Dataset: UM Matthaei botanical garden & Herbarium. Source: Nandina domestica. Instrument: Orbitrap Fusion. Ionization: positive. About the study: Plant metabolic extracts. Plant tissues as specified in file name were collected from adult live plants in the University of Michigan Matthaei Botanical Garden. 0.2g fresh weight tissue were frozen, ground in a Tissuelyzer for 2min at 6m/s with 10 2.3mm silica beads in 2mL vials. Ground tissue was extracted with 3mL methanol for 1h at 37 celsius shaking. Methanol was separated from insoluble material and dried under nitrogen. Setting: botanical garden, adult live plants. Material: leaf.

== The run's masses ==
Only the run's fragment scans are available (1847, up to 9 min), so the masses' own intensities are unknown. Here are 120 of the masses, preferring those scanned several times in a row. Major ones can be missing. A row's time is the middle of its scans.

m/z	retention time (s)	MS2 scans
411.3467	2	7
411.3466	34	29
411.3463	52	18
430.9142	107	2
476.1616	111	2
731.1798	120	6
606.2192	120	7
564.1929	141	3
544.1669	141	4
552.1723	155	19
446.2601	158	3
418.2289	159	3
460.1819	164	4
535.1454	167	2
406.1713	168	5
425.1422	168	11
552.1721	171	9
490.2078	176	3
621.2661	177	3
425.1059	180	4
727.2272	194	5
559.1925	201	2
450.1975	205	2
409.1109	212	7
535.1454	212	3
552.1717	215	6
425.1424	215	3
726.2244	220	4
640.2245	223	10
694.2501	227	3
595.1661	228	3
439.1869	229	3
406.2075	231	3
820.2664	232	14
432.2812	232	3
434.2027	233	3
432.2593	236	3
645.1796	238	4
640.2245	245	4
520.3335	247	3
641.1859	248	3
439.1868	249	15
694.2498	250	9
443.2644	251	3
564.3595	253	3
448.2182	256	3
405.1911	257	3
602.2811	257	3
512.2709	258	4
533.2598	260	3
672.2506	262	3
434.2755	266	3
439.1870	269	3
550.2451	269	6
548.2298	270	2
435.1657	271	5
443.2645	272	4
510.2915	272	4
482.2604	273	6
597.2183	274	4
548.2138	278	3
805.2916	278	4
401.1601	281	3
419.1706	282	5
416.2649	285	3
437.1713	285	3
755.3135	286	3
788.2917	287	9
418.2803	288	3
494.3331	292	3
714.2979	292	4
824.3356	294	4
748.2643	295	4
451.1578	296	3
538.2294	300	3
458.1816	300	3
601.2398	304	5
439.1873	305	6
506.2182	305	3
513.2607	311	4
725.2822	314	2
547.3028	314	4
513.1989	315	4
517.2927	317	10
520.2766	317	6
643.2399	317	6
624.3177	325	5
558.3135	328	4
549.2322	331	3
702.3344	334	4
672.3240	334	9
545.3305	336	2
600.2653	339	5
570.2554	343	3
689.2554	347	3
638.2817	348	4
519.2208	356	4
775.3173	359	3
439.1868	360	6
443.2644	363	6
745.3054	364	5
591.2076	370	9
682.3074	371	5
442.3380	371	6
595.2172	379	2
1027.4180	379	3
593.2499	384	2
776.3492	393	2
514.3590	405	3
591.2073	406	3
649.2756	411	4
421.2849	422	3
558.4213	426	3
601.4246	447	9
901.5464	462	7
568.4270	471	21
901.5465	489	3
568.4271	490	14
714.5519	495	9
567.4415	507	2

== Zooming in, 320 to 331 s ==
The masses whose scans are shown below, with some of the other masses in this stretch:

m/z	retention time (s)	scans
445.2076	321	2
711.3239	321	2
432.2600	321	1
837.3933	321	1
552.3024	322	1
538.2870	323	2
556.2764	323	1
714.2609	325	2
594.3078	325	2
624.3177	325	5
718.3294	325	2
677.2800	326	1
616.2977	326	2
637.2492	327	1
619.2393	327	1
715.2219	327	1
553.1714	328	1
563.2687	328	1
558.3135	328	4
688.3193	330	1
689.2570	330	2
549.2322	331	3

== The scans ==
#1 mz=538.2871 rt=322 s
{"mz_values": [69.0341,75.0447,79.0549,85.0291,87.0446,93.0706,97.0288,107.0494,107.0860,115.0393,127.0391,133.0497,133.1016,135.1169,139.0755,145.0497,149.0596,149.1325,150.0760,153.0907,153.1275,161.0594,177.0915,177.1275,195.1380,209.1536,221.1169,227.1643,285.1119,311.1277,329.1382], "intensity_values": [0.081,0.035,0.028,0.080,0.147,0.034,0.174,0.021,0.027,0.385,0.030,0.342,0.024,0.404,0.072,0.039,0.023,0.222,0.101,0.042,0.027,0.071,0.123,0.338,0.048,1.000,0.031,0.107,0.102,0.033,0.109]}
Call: Ion C24H44NO12+, likely [M+NH4]+ of C24H40O12; structure open.
Annotated peaks:
  69.0341 = C4H5O+
  85.0291 = C4H5O2+
  87.0446 = C4H7O2+
  97.0288 = C5H5O2+
  115.0393 = C5H7O3+
  133.0497 = C5H9O4+
  135.1169 = C10H15+
  139.0755 = C8H11O2+
  149.1325 = C11H17+
  150.0760 = C5H12NO4+
  153.0907 = C9H13O2+
  161.0594 = C10H9O2+
  177.0915 = C11H13O2+
  177.1275 = C12H17O+
  195.1380 = C12H19O2+
  209.1536 = C13H21O2+
  227.1643 = C13H23O3+
  285.1119 = C17H17O4+

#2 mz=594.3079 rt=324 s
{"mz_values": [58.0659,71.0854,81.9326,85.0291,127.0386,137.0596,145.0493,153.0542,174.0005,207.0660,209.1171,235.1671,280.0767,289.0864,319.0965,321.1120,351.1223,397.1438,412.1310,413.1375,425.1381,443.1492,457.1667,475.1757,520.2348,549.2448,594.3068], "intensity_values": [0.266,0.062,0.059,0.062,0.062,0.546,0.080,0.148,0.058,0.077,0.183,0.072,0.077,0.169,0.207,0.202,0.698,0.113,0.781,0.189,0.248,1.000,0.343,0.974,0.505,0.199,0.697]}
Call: Small ions: 85.0291 C4H5O2+, 71.0854 C5H11+, 58.0659 C3H8N+.

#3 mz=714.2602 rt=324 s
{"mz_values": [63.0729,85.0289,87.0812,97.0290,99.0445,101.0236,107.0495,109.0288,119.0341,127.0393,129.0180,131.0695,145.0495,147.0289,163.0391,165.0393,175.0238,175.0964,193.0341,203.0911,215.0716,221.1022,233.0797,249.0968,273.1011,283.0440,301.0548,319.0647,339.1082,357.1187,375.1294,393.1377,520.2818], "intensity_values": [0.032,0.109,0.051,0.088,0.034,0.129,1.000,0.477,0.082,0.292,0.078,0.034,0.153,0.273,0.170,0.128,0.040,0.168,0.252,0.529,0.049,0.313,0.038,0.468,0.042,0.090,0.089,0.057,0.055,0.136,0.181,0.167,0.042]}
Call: Ion C32H44NO17+, likely [M+NH4]+ of C32H40O17; structure open. Class: Organooxygen compounds.
Annotated peaks:
  85.0289 = C4H5O2+
  87.0812 = C5H11O+
  97.0290 = C5H5O2+
  101.0236 = C4H5O3+
  107.0495 = C7H7O+
  109.0288 = C6H5O2+
  119.0341 = C4H7O4+
  127.0393 = C6H7O3+
  129.0180 = C5H5O4+
  145.0495 = C6H9O4+
  147.0289 = C5H7O5+
  163.0391 = C9H7O3+
  165.0393 = C5H9O6+
  175.0238 = C6H7O6+
  175.0964 = C8H15O4+
  193.0341 = C6H9O7+
  203.0911 = C9H15O5+
  215.0716 = C13H11O3+
  221.1022 = C9H17O6+
  249.0968 = C10H17O7+
  283.0440 = C12H11O8+
  301.0548 = C12H13O9+
  319.0647 = C12H15O10+
  339.1082 = C16H19O8+
  357.1187 = C16H21O9+
  375.1294 = C16H23O10+
  393.1377 = C16H25O11+

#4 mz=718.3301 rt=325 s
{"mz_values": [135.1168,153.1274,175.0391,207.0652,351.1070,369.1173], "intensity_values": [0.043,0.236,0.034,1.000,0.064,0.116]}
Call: Ion C33H52NO16+, likely [M+NH4]+ of C33H48O16; structure open.
Annotated peaks:
  135.1168 = C10H15+
  153.1274 = C10H17O+
  207.0652 = C11H11O4+
  351.1070 = C17H19O8+
  369.1173 = C17H21O9+

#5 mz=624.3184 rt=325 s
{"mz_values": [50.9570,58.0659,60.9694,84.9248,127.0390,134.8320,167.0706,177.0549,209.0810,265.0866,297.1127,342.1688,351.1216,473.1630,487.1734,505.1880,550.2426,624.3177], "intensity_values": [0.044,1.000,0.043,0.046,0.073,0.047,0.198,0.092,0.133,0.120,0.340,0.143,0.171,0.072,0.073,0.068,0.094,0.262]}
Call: Formula candidates: C35H46NO9+, score 0.25. Small ions: 58.0659 C3H8N+.

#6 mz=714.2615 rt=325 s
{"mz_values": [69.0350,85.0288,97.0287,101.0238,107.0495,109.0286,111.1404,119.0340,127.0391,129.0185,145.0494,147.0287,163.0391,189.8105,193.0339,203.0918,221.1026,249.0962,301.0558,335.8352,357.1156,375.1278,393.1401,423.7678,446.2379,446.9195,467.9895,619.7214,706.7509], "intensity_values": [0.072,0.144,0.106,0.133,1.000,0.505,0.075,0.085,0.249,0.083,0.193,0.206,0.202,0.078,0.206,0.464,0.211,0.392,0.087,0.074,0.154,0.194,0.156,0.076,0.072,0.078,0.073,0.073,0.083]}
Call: Ion C32H44NO17+, likely [M+NH4]+ of C32H40O17; structure open. Class: Organooxygen compounds.
Annotated peaks:
  85.0288 = C4H5O2+
  97.0287 = C5H5O2+
  101.0238 = C4H5O3+
  107.0495 = C7H7O+
  109.0286 = C6H5O2+
  119.0340 = C4H7O4+
  127.0391 = C6H7O3+
  129.0185 = C5H5O4+
  145.0494 = C6H9O4+
  147.0287 = C5H7O5+
  163.0391 = C9H7O3+
  193.0339 = C6H9O7+
  203.0918 = C9H15O5+
  221.1026 = C9H17O6+
  249.0962 = C10H17O7+
  301.0558 = C12H13O9+
  357.1156 = C26H15NO+•
  375.1278 = C16H23O10+
  393.1401 = C16H25O11+
  446.2379 = C21H36NO9+

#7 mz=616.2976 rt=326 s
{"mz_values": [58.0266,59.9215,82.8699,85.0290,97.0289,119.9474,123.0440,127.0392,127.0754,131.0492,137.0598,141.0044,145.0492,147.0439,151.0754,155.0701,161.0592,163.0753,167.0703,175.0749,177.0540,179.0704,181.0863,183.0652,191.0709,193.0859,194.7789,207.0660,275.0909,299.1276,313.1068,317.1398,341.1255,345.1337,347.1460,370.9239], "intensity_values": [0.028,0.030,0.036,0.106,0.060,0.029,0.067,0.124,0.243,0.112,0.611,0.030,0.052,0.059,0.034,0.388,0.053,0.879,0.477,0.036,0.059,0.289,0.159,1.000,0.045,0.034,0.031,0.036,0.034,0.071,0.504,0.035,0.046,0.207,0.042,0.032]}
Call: Ion C29H46NO13+, likely [M+NH4]+ of C29H42O13; structure open.
Annotated peaks:
  85.0290 = C4H5O2+
  97.0289 = C5H5O2+
  123.0440 = C7H7O2+
  127.0392 = C6H7O3+
  127.0754 = C7H11O2+
  131.0492 = C9H7O+
  137.0598 = C8H9O2+
  145.0492 = C6H9O4+
  147.0439 = C9H7O2+
  155.0701 = C8H11O3+
  161.0592 = C10H9O2+
  163.0753 = C10H11O2+
  167.0703 = C9H11O3+
  177.0540 = C10H9O3+
  179.0704 = C10H11O3+
  181.0863 = C10H13O3+
  183.0652 = C9H11O4+
  191.0709 = C11H11O3+
  299.1276 = C18H19O4+
  313.1068 = C18H17O5+

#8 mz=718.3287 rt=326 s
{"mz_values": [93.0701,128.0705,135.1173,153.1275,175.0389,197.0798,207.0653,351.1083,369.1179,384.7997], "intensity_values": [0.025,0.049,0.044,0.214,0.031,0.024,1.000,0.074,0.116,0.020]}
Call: Ion C33H52NO16+, likely [M+NH4]+ of C33H48O16; structure open.
Annotated peaks:
  135.1173 = C10H15+
  153.1275 = C10H17O+
  207.0653 = C11H11O4+
  351.1083 = C17H19O8+
  369.1179 = C17H21O9+

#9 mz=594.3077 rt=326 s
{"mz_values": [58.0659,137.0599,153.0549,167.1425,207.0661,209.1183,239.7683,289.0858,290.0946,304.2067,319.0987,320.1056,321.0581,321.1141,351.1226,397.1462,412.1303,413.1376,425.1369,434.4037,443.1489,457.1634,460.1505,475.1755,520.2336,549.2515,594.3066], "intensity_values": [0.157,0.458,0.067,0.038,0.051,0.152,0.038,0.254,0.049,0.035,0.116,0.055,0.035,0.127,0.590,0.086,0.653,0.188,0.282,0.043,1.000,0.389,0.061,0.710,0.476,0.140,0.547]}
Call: Losses from the precursor: C2H7N to 549.2515. Small ions: 153.0549 C8H9O3+, 58.0659 C3H8N+.

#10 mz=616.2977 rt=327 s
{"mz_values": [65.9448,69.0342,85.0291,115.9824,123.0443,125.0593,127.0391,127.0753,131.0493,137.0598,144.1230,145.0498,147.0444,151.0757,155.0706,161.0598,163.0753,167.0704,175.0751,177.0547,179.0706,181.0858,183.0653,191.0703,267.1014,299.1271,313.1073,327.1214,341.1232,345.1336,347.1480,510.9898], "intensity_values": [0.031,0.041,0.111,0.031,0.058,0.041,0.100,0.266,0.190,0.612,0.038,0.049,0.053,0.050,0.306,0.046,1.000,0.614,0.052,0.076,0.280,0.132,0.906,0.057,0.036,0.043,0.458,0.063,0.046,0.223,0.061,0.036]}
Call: Ion C29H46NO13+, likely [M+NH4]+ of C29H42O13; structure open.
Annotated peaks:
  69.0342 = C4H5O+
  85.0291 = C4H5O2+
  123.0443 = C7H7O2+
  125.0593 = C7H9O2+
  127.0391 = C6H7O3+
  127.0753 = C7H11O2+
  131.0493 = C9H7O+
  137.0598 = C8H9O2+
  145.0498 = C6H9O4+
  147.0444 = C9H7O2+
  151.0757 = C9H11O2+
  155.0706 = C8H11O3+
  161.0598 = C10H9O2+
  163.0753 = C10H11O2+
  167.0704 = C9H11O3+
  175.0751 = C11H11O2+
  177.0547 = C10H9O3+
  179.0706 = C10H11O3+
  181.0858 = C10H13O3+
  183.0653 = C9H11O4+
  191.0703 = C11H11O3+
  299.1271 = C18H19O4+
  313.1073 = C18H17O5+
  327.1214 = C19H19O5+
  341.1232 = C16H21O8+
  347.1480 = C19H23O6+

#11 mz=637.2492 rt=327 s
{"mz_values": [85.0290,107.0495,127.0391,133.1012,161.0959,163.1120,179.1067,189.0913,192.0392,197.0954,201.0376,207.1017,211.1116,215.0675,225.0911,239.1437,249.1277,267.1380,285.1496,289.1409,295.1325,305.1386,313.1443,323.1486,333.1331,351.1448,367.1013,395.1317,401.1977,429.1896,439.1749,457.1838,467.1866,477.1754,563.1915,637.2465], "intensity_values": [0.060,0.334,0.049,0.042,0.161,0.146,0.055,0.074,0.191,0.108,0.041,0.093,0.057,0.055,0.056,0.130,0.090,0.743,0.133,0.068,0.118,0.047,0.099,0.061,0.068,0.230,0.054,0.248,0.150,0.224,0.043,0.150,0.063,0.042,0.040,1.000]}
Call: Composition C31H41O14+; not identified further.
Annotated peaks:
  85.0290 = C4H5O2+
  107.0495 = C7H7O+
  127.0391 = C6H7O3+
  133.1012 = C10H13+
  161.0959 = C11H13O+
  163.1120 = C11H15O+
  179.1067 = C11H15O2+
  189.0913 = C12H13O2+
  197.0954 = C14H13O+
  207.1017 = C12H15O3+
  211.1116 = C15H15O+
  225.0911 = C15H13O2+
  239.1437 = C17H19O+
  249.1277 = C18H17O+
  267.1380 = C18H19O2+
  285.1496 = C18H21O3+
  295.1325 = C19H19O3+
  305.1386 = C17H21O5+
  313.1443 = C19H21O4+
  323.1486 = C17H23O6+
  333.1331 = C18H21O6+
  351.1448 = C18H23O7+
  367.1013 = C17H19O9+
  401.1977 = C23H29O6+
  429.1896 = C24H29O7+
  439.1749 = C25H27O7+
  457.1838 = C25H29O8+
  477.1754 = C24H29O10+
  637.2465 = precursor

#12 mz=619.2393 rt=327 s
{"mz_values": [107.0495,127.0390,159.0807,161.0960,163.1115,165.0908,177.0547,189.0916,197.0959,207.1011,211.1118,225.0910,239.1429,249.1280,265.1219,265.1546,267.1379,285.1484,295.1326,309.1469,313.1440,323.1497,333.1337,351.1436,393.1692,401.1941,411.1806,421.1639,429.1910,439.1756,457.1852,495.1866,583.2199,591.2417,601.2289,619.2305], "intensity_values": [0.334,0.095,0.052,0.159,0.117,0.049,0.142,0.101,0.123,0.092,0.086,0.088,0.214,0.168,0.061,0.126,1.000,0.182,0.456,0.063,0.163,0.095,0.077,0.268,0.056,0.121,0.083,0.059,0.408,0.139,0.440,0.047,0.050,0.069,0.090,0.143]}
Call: Composition C31H39O13+; not identified further.
Annotated peaks:
  107.0495 = C7H7O+
  127.0390 = C6H7O3+
  159.0807 = C11H11O+
  161.0960 = C11H13O+
  163.1115 = C11H15O+
  165.0908 = C10H13O2+
  177.0547 = C10H9O3+
  189.0916 = C12H13O2+
  197.0959 = C14H13O+
  207.1011 = C12H15O3+
  211.1118 = C15H15O+
  225.0910 = C15H13O2+
  239.1429 = C17H19O+
  249.1280 = C18H17O+
  265.1219 = C18H17O2+
  267.1379 = C18H19O2+
  285.1484 = C18H21O3+
  295.1326 = C19H19O3+
  313.1440 = C19H21O4+
  323.1497 = C17H23O6+
  333.1337 = C18H21O6+
  351.1436 = C18H23O7+
  393.1692 = C24H25O5+
  411.1806 = C24H27O6+
  421.1639 = C25H25O6+
  429.1910 = C24H29O7+
  439.1756 = C25H27O7+
  457.1852 = C25H29O8+
  495.1866 = C24H31O11+
  583.2199 = C31H35O11+ (loss of 2 H2O)
  591.2417 = C30H39O12+ (loss of CO)
  601.2289 = C31H37O12+ (loss of H2O)

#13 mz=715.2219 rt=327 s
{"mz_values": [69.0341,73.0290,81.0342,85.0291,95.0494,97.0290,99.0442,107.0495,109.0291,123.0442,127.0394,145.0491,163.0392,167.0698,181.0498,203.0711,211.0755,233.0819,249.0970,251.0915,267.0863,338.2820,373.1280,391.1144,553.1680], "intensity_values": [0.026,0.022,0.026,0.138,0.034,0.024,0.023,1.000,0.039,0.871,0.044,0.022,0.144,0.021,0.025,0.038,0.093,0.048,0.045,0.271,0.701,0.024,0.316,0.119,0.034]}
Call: Formula candidates: C28H44O19P+, score 0.36; C33H40NaO16+, score 0.16. Losses from the precursor: C12H20O10 to 391.1144. Small ions: 123.0442 C7H7O2+, 107.0495 C7H7O+, 85.0291 C4H5O2+.

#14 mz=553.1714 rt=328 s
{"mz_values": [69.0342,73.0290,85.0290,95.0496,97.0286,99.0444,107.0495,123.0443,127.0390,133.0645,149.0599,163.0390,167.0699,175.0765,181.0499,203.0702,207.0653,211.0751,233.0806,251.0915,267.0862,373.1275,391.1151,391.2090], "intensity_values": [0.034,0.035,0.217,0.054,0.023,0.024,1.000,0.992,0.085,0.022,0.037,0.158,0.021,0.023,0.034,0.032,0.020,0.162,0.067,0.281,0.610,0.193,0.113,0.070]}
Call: Best ion formula, uncertain: C29H29O11+.
Annotated peaks:
  85.0290 = C4H5O2+
  95.0496 = C6H7O+
  107.0495 = C7H7O+
  123.0443 = C7H7O2+
  127.0390 = C6H7O3+
  163.0390 = C9H7O3+
  211.0751 = C14H11O2+
  233.0806 = C13H13O4+
  251.0915 = C13H15O5+
  267.0862 = C13H15O6+
  373.1275 = C20H21O7+

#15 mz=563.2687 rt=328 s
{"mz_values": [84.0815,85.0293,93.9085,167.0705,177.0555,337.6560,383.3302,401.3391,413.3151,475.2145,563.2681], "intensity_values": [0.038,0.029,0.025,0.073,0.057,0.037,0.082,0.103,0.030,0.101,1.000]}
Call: Small ions: 85.0293 C4H5O2+, 84.0815 C5H10N+. Possible markers: 84.0815 (lysine or pipecolate immonium).

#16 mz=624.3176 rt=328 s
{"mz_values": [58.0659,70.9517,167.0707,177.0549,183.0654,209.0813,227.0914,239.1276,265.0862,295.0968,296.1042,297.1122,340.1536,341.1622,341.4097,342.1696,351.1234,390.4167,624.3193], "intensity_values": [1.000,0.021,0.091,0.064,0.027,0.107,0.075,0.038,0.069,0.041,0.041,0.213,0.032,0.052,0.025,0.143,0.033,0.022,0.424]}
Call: Formula candidates: C35H46NO9+, score 0.38. Small ions: 58.0659 C3H8N+.

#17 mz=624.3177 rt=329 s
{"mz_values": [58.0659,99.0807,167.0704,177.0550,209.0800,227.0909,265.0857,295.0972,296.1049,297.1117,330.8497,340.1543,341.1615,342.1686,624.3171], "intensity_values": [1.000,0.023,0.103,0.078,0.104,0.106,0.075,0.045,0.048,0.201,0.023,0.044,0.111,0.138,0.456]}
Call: Formula candidates: C35H46NO9+, score 0.41. Small ions: 58.0659 C3H8N+.

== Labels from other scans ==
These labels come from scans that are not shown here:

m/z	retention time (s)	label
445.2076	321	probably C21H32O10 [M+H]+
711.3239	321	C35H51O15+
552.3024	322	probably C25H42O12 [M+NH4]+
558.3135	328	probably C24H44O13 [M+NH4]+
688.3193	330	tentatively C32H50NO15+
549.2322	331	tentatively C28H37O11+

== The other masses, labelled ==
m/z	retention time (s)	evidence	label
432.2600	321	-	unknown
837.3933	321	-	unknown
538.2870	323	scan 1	probably C24H40O12 [M+NH4]+
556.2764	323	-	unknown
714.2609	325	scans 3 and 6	probably C32H40O17 [M+NH4]+
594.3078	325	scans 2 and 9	unknown
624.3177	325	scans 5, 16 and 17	unknown
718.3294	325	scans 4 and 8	probably C33H48O16 [M+NH4]+
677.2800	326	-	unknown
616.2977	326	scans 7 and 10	probably C29H42O13 [M+NH4]+
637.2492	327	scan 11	C31H41O14+
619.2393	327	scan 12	C31H39O13+
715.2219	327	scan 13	unknown
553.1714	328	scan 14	tentatively C29H29O11+
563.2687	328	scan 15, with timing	probably [M+Na]+ of the molecule that gives 558.3135 (C24H44O13)
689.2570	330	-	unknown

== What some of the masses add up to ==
- At 328 s, 2 masses probably come from one molecule, C24H44O13: 558.3135 [M+NH4]+ and 563.2687 [M+Na]+.